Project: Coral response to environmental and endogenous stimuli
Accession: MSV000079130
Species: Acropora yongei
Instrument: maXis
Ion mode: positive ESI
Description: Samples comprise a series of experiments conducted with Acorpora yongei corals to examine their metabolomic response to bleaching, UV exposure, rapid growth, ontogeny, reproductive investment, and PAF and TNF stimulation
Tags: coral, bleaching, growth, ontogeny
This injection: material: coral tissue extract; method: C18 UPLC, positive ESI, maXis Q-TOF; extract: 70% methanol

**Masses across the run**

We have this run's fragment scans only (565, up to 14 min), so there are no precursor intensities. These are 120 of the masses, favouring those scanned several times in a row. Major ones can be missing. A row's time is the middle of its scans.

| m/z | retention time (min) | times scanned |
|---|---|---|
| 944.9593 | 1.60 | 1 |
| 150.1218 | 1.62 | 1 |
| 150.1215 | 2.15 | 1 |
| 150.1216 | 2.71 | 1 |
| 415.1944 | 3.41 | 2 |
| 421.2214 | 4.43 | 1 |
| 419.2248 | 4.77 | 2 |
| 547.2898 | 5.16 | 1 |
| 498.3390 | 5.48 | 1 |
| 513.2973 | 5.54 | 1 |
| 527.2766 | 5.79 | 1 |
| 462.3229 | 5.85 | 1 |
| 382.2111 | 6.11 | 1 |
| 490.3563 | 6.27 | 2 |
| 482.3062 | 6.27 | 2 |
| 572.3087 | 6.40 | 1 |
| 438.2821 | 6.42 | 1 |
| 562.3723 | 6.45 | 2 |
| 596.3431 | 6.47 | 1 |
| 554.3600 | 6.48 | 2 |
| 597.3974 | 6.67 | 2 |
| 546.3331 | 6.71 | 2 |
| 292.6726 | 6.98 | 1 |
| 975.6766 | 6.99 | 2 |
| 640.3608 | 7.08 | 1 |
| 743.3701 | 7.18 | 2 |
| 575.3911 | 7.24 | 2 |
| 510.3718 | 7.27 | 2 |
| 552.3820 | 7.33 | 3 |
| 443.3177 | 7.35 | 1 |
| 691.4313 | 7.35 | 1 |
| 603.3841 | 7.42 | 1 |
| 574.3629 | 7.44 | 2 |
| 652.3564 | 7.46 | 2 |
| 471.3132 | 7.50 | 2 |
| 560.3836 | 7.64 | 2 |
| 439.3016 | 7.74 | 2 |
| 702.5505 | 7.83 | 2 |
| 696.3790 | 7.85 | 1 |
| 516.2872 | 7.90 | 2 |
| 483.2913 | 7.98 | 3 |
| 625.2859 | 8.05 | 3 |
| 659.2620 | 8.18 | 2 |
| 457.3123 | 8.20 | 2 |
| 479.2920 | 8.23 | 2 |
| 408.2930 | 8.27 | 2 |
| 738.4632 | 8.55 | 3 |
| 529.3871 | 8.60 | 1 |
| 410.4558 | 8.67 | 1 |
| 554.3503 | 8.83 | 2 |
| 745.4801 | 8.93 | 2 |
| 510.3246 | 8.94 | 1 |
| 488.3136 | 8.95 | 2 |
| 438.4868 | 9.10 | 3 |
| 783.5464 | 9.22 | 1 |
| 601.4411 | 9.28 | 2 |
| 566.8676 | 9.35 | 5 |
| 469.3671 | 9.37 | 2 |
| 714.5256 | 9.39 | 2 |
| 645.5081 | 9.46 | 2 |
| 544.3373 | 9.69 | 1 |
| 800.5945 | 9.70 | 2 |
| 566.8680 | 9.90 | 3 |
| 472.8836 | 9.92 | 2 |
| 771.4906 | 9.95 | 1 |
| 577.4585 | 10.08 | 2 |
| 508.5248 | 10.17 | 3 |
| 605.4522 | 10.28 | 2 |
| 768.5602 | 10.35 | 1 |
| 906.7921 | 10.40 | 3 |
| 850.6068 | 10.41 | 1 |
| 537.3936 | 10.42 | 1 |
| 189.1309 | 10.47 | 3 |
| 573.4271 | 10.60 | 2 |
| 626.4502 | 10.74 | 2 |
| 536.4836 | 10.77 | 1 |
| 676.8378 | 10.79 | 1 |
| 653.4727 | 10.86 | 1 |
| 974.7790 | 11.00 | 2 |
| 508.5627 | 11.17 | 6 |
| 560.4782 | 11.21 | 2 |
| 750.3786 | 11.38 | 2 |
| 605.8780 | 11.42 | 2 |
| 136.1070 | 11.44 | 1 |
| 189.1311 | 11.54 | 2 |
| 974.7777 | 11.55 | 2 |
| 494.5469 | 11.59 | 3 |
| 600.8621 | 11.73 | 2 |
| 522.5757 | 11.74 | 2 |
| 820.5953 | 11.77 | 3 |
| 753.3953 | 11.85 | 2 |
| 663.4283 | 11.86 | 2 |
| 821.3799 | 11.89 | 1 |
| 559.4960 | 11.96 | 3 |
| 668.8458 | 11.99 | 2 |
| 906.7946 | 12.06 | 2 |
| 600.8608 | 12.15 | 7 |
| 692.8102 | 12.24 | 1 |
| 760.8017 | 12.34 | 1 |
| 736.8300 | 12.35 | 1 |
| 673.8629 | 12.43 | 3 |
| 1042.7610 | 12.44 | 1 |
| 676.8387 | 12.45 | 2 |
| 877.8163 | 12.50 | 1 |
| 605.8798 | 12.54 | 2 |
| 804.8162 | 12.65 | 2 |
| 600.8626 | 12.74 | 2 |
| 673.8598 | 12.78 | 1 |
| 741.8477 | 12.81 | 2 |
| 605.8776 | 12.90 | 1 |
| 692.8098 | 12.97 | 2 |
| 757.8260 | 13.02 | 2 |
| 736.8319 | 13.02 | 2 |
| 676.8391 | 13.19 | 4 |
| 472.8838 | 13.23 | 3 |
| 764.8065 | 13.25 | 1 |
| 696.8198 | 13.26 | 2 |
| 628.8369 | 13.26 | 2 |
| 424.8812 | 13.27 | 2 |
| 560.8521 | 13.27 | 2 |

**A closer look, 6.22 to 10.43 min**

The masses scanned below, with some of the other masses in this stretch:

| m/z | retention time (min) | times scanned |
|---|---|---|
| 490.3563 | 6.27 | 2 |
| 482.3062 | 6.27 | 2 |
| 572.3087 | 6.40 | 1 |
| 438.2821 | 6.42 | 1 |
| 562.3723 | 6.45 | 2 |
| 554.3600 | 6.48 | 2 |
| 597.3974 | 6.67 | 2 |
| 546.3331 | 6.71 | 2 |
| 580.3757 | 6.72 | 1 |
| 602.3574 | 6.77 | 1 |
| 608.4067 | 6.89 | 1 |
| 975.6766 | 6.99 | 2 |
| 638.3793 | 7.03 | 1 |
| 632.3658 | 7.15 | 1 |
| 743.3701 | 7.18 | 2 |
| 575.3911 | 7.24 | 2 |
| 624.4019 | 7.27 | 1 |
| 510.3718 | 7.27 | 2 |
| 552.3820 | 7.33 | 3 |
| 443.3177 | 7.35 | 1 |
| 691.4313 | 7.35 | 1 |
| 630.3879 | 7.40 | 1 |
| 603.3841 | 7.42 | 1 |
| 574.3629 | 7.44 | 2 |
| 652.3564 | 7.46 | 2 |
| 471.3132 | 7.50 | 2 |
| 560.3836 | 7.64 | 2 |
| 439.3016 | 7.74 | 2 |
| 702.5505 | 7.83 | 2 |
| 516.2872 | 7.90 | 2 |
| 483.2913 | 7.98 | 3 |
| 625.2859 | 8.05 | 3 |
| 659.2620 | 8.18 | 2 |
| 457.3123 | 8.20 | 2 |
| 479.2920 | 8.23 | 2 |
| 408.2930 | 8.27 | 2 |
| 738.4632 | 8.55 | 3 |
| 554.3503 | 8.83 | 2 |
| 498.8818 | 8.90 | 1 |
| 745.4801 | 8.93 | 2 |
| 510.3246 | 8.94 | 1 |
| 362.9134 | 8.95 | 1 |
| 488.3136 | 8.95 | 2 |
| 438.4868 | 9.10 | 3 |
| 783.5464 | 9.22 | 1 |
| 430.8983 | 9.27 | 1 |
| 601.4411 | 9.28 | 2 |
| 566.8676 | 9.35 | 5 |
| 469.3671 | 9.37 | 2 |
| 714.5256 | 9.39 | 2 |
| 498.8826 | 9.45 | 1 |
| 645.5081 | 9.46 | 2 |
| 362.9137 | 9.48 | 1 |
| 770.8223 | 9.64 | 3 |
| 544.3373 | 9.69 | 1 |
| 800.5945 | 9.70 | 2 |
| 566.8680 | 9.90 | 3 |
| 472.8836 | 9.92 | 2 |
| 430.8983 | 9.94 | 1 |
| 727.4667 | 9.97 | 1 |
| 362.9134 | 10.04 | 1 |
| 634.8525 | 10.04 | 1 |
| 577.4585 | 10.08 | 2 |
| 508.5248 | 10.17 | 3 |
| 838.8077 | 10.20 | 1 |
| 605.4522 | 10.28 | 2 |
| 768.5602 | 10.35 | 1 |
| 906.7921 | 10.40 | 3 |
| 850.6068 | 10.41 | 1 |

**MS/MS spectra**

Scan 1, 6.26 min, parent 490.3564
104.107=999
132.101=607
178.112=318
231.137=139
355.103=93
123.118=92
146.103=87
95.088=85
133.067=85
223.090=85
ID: Best ion formula, uncertain: C29H48NO5+. This scan alone may not settle the call.
Annotated peaks:
- 104.107 C5H14NO+
- 123.118 C9H15+
- 132.101 C6H14NO2+
- 231.137 C15H19O2+

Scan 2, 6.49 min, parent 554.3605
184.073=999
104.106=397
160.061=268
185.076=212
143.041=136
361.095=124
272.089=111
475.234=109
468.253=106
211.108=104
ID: Best ion formula, uncertain: C30H53NO6P+.
Annotated peaks:
- 104.106 C5H14NO+
- 184.073 C5H15NO4P+
- 211.108 C8H20O4P+
- 468.253 C24H39NO6P+

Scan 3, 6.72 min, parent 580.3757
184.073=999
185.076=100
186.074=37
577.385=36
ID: Best ion formula, uncertain: C32H55NO6P+.
Annotated peaks:
- 184.073 C5H15NO4P+

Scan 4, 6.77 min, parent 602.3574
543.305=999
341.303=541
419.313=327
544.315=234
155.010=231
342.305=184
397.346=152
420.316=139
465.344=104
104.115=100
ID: Best ion formula, uncertain: C32H54NNaO6P+. Another ion of the same compound would help confirm this.
Annotated peaks:
- 341.303 C21H41O3+

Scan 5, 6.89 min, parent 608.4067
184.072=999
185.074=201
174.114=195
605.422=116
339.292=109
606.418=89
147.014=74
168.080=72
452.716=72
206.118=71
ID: A weak lead: LPC 26:5, C34H60NO7P, [M+H-H2O]+. This scan alone may not settle the call.
Annotated peaks:
- 174.114 C8H16NO3+
- 184.072 C5H15NO4P+
- 206.118 C12H16NO2+

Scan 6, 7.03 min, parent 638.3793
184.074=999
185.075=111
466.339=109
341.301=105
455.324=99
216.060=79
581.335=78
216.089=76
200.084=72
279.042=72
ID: A weak lead: PC 26:6, C34H56NO8P, [M+H]+. This scan alone may not settle the call.
Annotated peaks:
- 341.301 C21H41O3+

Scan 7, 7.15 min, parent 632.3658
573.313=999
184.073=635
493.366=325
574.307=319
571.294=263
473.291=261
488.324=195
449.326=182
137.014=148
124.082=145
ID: Best ion formula, uncertain: C33H56NNaO7P+. Another ion of the same compound would help confirm this.

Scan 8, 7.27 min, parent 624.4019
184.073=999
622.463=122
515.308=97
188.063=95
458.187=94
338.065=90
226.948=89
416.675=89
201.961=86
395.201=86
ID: Likely the lipid PC 26:4 (C34H60NO8P, [M+H-H2O]+).
Annotated peaks:
- 184.073 C5H15NO4P+
- 395.201 C21H32O5P+
- 515.308 C27H48O7P+

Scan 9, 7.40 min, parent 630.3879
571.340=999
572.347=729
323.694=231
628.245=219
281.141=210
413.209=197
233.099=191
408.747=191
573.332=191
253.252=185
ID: Best ion formula, uncertain: C34H58NNaO6P+. Another ion of the same compound would help confirm this.
Annotated peaks:
- 253.252 C17H33O+
- 573.332 C31H51NaO6P+

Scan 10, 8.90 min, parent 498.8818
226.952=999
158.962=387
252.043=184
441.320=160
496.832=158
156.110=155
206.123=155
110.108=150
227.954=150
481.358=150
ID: Likely inorganic or metal-containing ion. This scan alone may not settle the call.

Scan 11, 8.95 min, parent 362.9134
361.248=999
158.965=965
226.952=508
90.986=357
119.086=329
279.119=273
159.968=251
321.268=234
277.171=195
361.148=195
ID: Likely inorganic or metal-containing ion. This scan alone may not settle the call.

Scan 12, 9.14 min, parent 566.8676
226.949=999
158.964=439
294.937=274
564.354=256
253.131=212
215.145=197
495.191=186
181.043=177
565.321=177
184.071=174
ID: Likely inorganic or metal-containing ion. This scan alone may not settle the call.

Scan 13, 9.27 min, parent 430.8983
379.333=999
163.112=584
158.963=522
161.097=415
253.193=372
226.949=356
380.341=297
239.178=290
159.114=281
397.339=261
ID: Likely inorganic or metal-containing ion. This scan alone may not settle the call.

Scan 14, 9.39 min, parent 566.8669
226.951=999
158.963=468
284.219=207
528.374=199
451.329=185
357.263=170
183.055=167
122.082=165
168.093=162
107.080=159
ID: Likely inorganic or metal-containing ion. This scan alone may not settle the call.

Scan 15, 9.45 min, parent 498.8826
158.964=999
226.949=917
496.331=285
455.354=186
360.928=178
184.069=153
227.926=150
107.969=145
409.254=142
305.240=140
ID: Likely inorganic or metal-containing ion. This scan alone may not settle the call.

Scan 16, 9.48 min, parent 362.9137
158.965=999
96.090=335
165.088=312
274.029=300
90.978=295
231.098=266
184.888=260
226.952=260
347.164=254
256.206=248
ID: Likely inorganic or metal-containing ion. This scan alone may not settle the call.

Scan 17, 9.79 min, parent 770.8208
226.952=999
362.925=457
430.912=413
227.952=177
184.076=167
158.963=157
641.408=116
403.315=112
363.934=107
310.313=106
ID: Probably not a sample metabolite as such: salt cluster ion, C8H13O23S2Na10+. This scan alone may not settle the call.

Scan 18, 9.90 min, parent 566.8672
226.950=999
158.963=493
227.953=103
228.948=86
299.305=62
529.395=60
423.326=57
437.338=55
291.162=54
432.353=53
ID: Likely inorganic or metal-containing ion. This scan alone may not settle the call.

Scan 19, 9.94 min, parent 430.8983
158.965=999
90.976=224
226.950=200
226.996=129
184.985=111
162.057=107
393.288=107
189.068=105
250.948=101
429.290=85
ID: Likely inorganic or metal-containing ion.

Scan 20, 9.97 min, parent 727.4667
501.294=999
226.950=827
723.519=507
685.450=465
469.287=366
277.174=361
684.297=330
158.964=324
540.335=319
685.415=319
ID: Best ion formula, uncertain: C41H69NaO7P+. Another ion of the same compound would help confirm this.

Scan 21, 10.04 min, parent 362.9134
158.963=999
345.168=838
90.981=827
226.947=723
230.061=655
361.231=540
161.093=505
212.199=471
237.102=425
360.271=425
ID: Likely inorganic or metal-containing ion. This scan alone may not settle the call.

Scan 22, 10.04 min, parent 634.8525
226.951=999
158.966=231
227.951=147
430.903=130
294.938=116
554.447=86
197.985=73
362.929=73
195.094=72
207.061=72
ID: Likely inorganic or metal-containing ion. This scan alone may not settle the call.

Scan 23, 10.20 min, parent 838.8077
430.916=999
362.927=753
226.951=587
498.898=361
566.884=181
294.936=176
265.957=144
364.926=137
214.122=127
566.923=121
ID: Probably not a sample metabolite as such: salt cluster ion, C9H11N2O25Na11K+. This scan alone may not settle the call.

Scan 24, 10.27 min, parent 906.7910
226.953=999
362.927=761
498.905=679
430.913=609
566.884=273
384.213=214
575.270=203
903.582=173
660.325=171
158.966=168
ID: Probably not a sample metabolite as such: salt cluster ion, C10H15O27S2Na12+. This scan alone may not settle the call.

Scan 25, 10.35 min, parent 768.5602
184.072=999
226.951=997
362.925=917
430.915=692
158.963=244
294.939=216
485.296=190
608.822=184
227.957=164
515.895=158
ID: Best ion formula, uncertain: C43H79NO8P+.

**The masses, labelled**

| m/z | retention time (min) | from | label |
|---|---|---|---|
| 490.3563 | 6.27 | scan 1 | tentatively C29H48NO5+ |
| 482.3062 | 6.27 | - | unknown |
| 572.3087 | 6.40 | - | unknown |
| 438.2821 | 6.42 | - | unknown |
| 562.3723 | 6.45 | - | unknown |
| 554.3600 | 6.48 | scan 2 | tentatively C30H53NO6P+ |
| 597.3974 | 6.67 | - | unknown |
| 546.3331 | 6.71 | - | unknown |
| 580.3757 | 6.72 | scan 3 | tentatively C32H55NO6P+ |
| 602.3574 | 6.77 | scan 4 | tentatively C32H54NNaO6P+ |
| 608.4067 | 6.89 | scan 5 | tentatively LPC 26:5, C34H60NO7P [M+H-H2O]+ |
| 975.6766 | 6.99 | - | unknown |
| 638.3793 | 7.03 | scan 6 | tentatively PC 26:6, C34H56NO8P [M+H]+ |
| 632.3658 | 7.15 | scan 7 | tentatively C33H56NNaO7P+ |
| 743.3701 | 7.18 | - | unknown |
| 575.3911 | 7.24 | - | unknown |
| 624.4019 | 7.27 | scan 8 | likely PC 26:4, C34H60NO8P [M+H-H2O]+ |
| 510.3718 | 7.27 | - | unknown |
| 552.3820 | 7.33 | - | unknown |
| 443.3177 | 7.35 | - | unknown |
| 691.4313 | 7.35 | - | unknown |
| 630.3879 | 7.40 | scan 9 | tentatively C34H58NNaO6P+ |
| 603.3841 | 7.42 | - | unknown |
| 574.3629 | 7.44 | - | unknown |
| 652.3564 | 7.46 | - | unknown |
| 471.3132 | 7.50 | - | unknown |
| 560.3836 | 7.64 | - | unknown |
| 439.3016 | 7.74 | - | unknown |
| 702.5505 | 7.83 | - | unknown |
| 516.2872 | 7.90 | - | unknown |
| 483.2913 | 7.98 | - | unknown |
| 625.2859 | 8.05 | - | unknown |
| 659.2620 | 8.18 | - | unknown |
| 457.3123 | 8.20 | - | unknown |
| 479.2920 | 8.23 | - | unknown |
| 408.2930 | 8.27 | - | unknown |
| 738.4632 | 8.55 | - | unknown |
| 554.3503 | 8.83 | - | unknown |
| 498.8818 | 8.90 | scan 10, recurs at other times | probably an inorganic or metal-containing ion (perhaps background, or a peak's tail) |
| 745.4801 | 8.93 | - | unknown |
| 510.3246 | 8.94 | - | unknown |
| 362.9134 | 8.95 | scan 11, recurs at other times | probably an inorganic or metal-containing ion (perhaps background, or a peak's tail) |
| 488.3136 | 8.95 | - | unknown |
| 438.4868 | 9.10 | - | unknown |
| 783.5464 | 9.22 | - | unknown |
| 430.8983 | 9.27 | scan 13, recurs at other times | probably an inorganic or metal-containing ion (perhaps background, or a peak's tail) |
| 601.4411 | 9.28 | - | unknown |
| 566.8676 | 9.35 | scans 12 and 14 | probably an inorganic or metal-containing ion |
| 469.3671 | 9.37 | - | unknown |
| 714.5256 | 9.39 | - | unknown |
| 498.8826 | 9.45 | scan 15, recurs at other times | probably an inorganic or metal-containing ion (perhaps background, or a peak's tail) |
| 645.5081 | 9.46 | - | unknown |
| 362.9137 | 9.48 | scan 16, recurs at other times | probably an inorganic or metal-containing ion (perhaps background, or a peak's tail) |
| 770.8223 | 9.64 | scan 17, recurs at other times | probably a salt cluster ion (perhaps background, or a peak's tail) |
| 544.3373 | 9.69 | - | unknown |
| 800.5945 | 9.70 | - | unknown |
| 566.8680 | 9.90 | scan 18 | probably an inorganic or metal-containing ion |
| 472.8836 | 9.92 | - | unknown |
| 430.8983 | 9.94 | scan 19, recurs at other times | probably an inorganic or metal-containing ion (perhaps background, or a peak's tail) |
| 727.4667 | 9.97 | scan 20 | tentatively C41H69NaO7P+ |
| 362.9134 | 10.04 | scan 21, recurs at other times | probably an inorganic or metal-containing ion (perhaps background, or a peak's tail) |
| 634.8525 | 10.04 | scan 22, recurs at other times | probably an inorganic or metal-containing ion (perhaps background, or a peak's tail) |
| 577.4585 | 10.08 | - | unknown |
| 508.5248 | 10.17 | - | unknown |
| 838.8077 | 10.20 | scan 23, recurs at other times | probably a salt cluster ion (perhaps background, or a peak's tail) |
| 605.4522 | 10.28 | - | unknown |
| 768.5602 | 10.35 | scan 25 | tentatively C43H79NO8P+ |
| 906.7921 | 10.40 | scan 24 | probably a salt cluster ion |
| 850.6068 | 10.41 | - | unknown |